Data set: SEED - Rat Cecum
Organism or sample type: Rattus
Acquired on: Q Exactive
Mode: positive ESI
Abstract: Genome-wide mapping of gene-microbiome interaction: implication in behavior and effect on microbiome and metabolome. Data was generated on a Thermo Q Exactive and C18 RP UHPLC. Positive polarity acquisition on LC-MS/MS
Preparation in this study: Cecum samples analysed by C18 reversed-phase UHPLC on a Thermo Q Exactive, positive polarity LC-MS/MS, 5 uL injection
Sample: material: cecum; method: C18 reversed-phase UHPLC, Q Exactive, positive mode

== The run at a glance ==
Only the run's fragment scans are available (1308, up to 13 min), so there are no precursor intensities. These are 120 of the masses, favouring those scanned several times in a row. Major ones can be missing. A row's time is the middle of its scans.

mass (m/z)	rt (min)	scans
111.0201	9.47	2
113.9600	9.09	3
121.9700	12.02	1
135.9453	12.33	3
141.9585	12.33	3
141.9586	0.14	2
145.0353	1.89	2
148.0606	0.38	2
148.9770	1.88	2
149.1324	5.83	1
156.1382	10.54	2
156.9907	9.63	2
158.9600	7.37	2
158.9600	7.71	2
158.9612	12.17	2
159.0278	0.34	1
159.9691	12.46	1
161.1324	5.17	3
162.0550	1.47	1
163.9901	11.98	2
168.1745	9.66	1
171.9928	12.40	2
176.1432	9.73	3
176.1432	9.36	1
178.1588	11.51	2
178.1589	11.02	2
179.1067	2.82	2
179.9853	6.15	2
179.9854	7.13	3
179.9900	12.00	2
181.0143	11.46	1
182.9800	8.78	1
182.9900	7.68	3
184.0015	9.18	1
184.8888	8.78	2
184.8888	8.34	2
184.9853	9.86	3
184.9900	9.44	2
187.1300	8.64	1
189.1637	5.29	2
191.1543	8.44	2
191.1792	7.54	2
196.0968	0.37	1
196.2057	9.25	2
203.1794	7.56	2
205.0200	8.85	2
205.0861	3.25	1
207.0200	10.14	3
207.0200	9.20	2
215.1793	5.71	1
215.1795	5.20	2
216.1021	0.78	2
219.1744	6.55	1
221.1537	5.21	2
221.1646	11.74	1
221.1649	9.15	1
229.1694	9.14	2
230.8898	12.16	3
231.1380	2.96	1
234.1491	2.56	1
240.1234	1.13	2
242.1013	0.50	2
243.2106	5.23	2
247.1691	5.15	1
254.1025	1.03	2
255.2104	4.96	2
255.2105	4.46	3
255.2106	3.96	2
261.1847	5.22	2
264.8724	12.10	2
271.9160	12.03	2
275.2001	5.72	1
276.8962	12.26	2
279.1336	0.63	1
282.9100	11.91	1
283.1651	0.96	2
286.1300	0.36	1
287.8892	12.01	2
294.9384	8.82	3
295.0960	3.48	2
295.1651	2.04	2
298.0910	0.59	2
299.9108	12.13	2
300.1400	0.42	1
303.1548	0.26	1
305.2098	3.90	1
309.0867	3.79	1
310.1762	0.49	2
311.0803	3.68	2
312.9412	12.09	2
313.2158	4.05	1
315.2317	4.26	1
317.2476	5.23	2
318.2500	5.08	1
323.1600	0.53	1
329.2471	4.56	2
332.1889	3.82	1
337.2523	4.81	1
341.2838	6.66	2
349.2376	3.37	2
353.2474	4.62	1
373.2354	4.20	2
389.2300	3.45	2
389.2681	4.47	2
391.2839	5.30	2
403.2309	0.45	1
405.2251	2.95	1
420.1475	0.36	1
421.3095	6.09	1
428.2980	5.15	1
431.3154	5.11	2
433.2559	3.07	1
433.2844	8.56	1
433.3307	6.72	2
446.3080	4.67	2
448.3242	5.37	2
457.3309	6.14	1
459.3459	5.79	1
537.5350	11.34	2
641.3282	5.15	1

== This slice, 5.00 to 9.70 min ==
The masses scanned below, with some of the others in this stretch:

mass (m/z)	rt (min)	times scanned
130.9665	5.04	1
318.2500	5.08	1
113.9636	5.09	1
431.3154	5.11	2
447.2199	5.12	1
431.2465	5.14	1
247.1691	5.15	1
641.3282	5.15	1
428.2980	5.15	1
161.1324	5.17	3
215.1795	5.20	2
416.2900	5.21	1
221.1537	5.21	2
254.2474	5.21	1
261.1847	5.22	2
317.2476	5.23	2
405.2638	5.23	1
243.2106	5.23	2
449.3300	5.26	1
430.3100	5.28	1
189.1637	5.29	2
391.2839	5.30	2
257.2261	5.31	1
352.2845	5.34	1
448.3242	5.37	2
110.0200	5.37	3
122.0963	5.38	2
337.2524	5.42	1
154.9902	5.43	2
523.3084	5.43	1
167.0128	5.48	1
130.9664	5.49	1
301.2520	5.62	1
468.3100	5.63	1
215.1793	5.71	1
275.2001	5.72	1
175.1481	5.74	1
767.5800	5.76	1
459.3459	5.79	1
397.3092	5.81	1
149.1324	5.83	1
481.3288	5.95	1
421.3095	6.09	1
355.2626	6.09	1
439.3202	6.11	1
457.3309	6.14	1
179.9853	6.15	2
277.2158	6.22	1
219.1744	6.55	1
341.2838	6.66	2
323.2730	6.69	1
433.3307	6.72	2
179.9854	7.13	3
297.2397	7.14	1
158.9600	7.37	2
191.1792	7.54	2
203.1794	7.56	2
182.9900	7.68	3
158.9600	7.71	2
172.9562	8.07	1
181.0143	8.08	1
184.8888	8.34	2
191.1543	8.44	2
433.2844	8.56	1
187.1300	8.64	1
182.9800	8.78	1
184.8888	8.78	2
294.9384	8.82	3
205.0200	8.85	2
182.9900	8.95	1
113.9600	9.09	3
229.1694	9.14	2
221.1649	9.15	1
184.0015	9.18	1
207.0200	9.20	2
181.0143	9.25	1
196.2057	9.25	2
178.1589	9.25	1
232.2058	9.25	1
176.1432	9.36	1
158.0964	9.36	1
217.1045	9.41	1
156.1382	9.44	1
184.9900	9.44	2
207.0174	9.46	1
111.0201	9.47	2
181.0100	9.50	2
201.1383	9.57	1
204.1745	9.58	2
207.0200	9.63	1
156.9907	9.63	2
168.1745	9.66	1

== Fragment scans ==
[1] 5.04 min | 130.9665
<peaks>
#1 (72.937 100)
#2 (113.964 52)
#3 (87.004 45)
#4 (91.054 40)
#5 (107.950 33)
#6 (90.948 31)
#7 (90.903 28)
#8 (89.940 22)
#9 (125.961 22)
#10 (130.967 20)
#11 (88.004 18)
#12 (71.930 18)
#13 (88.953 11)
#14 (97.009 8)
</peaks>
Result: Likely inorganic or metal-containing ion. (p = 0.80)

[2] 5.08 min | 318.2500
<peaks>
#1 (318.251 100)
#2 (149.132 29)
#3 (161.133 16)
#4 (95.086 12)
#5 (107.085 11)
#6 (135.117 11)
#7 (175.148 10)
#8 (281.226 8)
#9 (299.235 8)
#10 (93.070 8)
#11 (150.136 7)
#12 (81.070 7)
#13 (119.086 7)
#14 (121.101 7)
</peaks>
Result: Best ion formula, uncertain: C21H33O2+. The selected precursor is its M+1 isotope peak. (p = 0.65)

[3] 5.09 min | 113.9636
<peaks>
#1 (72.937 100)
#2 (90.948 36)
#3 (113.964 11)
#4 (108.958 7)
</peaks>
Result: Likely iron adduct ion: FeC2H4NO+. (p = 0.97)

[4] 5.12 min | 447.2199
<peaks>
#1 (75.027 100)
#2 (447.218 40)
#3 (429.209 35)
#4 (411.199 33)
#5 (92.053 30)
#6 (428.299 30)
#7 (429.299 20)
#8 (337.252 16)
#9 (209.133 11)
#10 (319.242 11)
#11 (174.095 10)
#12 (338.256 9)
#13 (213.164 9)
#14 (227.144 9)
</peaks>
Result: Mass differences fit H2O to 429.209, 2 H2O to 411.199.

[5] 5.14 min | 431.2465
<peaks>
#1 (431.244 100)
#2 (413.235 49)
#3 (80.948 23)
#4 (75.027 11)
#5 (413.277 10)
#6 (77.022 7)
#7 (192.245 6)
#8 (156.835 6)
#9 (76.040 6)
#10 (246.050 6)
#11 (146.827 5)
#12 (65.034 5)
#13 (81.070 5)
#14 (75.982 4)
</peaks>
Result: Mass differences fit H2O to 413.235. Low-mass fragments fit 81.070 C6H9+, 76.040 C2H6NO2+.

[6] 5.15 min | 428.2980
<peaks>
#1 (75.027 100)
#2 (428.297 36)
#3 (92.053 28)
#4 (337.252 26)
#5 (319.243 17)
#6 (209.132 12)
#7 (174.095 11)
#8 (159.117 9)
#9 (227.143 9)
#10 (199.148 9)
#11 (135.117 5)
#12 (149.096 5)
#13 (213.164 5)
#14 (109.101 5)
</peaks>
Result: Best ion formula, uncertain: C27H42NOS+. (p = 0.51).
Fragment ions: 428.297 precursor; 337.252 C24H33O+; 319.243 C24H31+; 227.143 C16H19O+; 213.164 C16H21+; 209.132 C16H17+; 199.148 C15H19+; 174.095 C8H16NOS+; 159.117 C12H15+; 149.096 C10H13O+; 135.117 C10H15+; 109.101 C8H13+; 92.053 C3H10NS+; 75.027 C3H7S+
Chance of each structure for C27H45NO3S [M+H-2H2O]+: CSCCNC(=O)CCC(C)C1CCC2C3C=CC4CC(O)CCC4(C)C3CC(O)C12C (in silico), p=0.19; not listed, p=0.81

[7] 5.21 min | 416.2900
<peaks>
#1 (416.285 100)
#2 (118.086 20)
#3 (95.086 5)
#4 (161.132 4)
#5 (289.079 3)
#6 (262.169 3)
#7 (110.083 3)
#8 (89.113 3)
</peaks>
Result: Low-mass fragments fit 161.132 C12H17+, 118.086 C5H12NO2+, 95.086 C7H11+. Candidate ion formulas, none certain: C24H38N3O3+ 0.33.

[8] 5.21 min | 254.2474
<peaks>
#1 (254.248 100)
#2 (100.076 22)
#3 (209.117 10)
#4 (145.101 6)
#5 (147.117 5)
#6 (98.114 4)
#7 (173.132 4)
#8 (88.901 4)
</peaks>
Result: Best ion formula, uncertain: C16H32NO+.

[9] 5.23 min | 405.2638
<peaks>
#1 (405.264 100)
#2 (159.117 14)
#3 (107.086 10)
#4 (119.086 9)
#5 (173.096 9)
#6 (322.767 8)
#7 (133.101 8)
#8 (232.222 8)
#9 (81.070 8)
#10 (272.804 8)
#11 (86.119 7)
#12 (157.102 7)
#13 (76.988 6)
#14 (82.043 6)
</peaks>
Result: Best ion formula, uncertain: C24H37O5+. (p = 0.77).
Fragment ions: 405.264 precursor; 173.096 C12H13O+; 159.117 C12H15+; 157.102 C12H13+; 133.101 C10H13+; 119.086 C9H11+; 107.086 C8H11+; 81.070 C6H9+
Chance of each structure for C24H36O5 [M+H]+: COC(=O)C(O)CC(=O)C1CCC2C3CC=C4CC(O)CCC4(C)C3CCC12C, p=0.10; CC(=O)OC1CCC2(C)C(=CC(C)(O)C3C2CCC2(C)C(OC(C)=O)CCC32)C1, p=0.08; CC(=O)OC1OCC2=CCC3C(C)(CCC=C(C)C)CCC(OC(C)=O)C3(C)C21, p=0.08; not listed, p=0.74

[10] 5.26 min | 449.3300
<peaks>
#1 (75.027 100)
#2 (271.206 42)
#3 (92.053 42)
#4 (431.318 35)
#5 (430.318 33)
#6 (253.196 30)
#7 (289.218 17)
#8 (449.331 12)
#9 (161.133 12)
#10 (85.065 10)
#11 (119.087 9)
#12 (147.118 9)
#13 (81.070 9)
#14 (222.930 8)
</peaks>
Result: Low-mass fragments fit 161.133 C12H17+, 85.065 C5H9O+, 81.070 C6H9+.

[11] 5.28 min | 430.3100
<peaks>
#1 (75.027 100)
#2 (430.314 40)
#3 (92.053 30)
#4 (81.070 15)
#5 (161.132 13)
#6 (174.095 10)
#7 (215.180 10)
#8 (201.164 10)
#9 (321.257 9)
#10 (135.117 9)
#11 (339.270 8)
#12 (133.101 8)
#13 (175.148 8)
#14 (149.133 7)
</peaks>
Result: Low-mass fragments fit 161.132 C12H17+, 149.133 C11H17+, 135.117 C10H15+, 133.101 C10H13+, 81.070 C6H9+. Candidate ion formulas, none certain: C22H44N3O3S+ 0.17.

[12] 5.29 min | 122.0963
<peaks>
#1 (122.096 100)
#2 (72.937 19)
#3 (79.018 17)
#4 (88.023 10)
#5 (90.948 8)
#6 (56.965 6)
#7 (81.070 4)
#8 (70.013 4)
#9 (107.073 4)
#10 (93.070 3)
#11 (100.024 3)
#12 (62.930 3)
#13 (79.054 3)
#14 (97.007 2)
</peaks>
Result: Composition C8H12N+; not identified further. A better scan would help confirm this.

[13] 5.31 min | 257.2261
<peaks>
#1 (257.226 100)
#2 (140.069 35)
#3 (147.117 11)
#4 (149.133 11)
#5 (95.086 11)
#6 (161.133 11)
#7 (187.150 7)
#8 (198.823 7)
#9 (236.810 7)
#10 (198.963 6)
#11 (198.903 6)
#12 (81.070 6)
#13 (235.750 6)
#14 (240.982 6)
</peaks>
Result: Composition C19H29+; not identified further. A better scan would help confirm this.

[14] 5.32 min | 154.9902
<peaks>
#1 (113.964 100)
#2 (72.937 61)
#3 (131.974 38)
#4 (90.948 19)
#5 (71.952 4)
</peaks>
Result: Likely inorganic or metal-containing ion. (p = 0.80)

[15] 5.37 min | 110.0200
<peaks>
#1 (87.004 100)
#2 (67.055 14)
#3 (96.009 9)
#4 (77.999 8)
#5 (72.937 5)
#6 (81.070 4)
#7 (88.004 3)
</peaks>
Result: Likely inorganic or metal-containing ion. A better scan would help confirm this. (p = 0.90)

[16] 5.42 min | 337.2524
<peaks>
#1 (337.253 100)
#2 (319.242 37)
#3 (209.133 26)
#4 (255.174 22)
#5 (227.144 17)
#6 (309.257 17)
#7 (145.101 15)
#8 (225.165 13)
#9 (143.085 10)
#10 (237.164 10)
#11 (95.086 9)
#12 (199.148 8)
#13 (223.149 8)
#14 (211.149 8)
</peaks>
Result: Best ion formula, uncertain: C24H33O+. A better scan would help confirm this. (p = 0.89).
Fragment ions: 337.253 precursor; 319.242 C24H31+; 309.257 C23H33+; 255.174 C18H23O+; 237.164 C18H21+; 227.144 C16H19O+; 225.165 C17H21+; 223.149 C17H19+; 211.149 C16H19+; 209.133 C16H17+; 199.148 C15H19+; 145.101 C11H13+; 143.085 C11H11+; 95.086 C7H11+

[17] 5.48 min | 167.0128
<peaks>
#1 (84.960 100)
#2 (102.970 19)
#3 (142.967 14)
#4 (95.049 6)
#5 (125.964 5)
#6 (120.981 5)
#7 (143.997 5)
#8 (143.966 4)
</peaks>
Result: Likely inorganic or metal-containing ion. (p = 0.80)

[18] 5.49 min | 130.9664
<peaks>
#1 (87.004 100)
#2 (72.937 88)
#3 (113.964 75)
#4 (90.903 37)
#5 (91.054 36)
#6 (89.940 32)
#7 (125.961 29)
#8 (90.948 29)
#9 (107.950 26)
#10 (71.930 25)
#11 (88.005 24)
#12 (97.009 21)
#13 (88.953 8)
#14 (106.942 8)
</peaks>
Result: Likely inorganic or metal-containing ion. (p = 0.80)

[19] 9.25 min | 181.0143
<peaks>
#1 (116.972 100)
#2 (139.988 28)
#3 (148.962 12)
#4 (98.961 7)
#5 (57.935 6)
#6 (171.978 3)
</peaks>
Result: Likely inorganic or metal-containing ion. (p = 0.80)

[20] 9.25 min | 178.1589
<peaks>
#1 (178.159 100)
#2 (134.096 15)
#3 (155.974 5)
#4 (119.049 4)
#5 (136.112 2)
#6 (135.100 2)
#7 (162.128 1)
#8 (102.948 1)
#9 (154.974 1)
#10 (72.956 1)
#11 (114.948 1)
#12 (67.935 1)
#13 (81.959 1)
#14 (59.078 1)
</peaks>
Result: Likely formula C12H19N ([M+H]+, ion C12H20N+). (p = 0.70).
Fragment ions: 178.159 precursor; 162.128 C11H16N+; 136.112 C9H14N+; 134.096 C9H12N+

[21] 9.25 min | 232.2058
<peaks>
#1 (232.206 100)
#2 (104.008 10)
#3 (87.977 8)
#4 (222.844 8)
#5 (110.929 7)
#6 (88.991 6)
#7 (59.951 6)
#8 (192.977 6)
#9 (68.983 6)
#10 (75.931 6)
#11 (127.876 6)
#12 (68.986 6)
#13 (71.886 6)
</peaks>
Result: Composition C16H26N+; not identified further. A better scan would help confirm this.

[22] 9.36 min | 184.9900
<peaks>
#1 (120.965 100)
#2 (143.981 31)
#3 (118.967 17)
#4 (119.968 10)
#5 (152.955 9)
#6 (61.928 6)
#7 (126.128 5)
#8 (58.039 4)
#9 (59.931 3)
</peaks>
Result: Likely inorganic or metal-containing ion. (p = 0.80)

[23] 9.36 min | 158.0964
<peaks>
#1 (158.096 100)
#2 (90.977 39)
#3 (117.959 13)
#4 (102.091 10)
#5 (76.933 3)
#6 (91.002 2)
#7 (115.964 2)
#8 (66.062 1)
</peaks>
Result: Likely inorganic or metal-containing ion. A better scan would help confirm this. (p = 0.78)

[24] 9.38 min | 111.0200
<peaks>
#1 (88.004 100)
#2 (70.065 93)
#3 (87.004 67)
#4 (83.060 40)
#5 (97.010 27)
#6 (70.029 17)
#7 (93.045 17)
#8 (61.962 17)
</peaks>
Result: No annotation.

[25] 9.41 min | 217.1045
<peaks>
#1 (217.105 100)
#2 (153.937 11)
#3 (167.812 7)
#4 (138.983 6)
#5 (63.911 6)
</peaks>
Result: Likely inorganic or metal-containing ion. A better scan would help confirm this. (p = 0.78)

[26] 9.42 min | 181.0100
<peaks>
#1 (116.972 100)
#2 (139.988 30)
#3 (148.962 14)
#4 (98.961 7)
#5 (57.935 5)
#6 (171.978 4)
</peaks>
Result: Likely inorganic or metal-containing ion. (p = 0.80)

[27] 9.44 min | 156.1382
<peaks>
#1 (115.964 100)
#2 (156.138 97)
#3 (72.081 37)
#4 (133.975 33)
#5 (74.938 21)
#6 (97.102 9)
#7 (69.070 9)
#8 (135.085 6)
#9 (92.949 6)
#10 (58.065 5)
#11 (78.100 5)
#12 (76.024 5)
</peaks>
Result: Likely formula C9H17NO ([M+H]+, ion C9H18NO+).

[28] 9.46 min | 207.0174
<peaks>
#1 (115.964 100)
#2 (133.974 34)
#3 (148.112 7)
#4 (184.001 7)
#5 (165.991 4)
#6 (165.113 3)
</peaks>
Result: Likely inorganic or metal-containing ion. (p = 0.80)

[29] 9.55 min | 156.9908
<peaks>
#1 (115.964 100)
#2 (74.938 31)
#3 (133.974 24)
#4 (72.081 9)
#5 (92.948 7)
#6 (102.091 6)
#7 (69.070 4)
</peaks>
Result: Likely inorganic or metal-containing ion. (p = 0.80)

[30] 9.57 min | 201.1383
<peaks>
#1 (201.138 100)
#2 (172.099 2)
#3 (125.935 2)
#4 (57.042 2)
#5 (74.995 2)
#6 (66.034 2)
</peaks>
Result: Likely formula C13H16N2 ([M+H]+, ion C13H17N2+).

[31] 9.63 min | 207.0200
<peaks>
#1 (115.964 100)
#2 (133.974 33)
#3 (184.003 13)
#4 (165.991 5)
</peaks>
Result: Likely inorganic or metal-containing ion. A better scan would help confirm this. (p = 0.78)

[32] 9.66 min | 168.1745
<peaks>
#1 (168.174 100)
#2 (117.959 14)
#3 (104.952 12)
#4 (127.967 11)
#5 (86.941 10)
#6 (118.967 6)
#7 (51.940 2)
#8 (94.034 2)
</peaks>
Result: Likely inorganic or metal-containing ion. (p = 0.80)

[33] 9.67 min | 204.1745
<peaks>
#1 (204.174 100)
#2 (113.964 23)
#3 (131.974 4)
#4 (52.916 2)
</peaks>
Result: Best ion formula, uncertain: C14H22N+. A better scan would help confirm this.

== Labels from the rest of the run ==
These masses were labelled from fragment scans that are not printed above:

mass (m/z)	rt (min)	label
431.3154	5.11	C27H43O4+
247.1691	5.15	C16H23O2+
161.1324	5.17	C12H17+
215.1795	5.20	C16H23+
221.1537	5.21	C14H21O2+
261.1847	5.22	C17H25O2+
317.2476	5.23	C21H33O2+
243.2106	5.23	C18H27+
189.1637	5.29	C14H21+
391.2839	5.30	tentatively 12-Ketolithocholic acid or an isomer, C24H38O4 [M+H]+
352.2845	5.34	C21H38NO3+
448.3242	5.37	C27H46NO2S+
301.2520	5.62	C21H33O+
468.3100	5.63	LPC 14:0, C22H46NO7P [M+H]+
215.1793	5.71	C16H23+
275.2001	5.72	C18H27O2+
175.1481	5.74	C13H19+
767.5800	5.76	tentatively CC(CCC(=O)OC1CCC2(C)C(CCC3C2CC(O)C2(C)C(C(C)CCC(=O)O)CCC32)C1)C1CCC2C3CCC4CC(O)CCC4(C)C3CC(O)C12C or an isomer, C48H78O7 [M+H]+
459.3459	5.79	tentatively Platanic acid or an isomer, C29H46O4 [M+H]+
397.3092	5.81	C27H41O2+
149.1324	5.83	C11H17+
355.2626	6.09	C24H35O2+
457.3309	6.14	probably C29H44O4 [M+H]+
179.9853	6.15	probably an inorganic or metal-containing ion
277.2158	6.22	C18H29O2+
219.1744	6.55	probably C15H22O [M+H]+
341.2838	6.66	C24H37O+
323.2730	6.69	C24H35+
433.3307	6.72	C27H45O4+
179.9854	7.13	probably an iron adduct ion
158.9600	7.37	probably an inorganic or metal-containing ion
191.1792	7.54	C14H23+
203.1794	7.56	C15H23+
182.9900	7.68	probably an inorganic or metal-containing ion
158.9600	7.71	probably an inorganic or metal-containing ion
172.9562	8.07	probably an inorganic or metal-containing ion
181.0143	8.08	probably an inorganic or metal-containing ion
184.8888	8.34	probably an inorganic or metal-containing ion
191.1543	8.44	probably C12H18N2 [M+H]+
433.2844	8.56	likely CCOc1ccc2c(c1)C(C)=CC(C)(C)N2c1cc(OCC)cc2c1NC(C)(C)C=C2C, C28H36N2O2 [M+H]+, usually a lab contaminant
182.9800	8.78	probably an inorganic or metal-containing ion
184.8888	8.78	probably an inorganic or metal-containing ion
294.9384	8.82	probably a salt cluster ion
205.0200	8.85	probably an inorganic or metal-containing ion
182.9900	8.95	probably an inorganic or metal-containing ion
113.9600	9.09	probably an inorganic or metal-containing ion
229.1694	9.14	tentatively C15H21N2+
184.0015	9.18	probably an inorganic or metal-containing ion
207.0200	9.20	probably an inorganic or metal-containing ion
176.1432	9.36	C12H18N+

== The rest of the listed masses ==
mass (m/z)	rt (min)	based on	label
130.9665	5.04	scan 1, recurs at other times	probably an inorganic or metal-containing ion (perhaps background, or a peak's tail)
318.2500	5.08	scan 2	perhaps an isotope peak of C21H33O2+
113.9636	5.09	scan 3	probably an iron adduct ion
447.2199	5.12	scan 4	unknown
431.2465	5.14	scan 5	unknown
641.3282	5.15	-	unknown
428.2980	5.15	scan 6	tentatively C27H42NOS+
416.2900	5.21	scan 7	unknown
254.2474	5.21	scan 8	tentatively C16H32NO+
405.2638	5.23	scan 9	tentatively C24H37O5+
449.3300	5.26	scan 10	unknown
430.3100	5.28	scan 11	unknown
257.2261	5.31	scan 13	probably C19H29+
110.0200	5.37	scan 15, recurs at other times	probably an inorganic or metal-containing ion (perhaps background, or a peak's tail)
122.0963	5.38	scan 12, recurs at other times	probably C8H12N+ (perhaps background, or a peak's tail)
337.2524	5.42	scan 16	tentatively C24H33O+
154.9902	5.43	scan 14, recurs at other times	probably an inorganic or metal-containing ion (perhaps background, or a peak's tail)
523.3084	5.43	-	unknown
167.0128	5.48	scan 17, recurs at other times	probably an inorganic or metal-containing ion (perhaps background, or a peak's tail)
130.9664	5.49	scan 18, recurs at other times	probably an inorganic or metal-containing ion (perhaps background, or a peak's tail)
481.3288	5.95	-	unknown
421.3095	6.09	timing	probably [M+H-2H2O]+ of the molecule that gives 457.3309 (C29H44O4)
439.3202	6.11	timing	probably [M+H-H2O]+ of the molecule that gives 457.3309 (C29H44O4)
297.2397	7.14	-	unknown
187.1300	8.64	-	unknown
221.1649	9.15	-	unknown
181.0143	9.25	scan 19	probably an inorganic or metal-containing ion
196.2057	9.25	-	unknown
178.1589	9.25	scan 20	probably C12H19N [M+H]+
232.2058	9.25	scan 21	probably C16H26N+
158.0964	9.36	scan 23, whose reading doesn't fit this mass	unknown
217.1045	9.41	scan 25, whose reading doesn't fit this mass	unknown
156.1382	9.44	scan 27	probably C9H17NO [M+H]+
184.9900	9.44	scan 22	probably an inorganic or metal-containing ion
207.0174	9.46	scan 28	probably an inorganic or metal-containing ion
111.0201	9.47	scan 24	unknown
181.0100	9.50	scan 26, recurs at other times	probably an inorganic or metal-containing ion (perhaps background, or a peak's tail)
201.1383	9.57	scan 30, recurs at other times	probably C13H16N2 [M+H]+ (perhaps background, or a peak's tail)
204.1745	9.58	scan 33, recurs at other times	tentatively C14H22N+ (perhaps background, or a peak's tail)
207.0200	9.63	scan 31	probably an inorganic or metal-containing ion
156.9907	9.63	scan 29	probably an inorganic or metal-containing ion
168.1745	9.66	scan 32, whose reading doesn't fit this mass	unknown

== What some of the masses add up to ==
- At 6.14 min, 3 masses probably come from one molecule, C29H44O4: 457.3309 [M+H]+, 439.3202 [M+H-H2O]+ and 421.3095 [M+H-2H2O]+.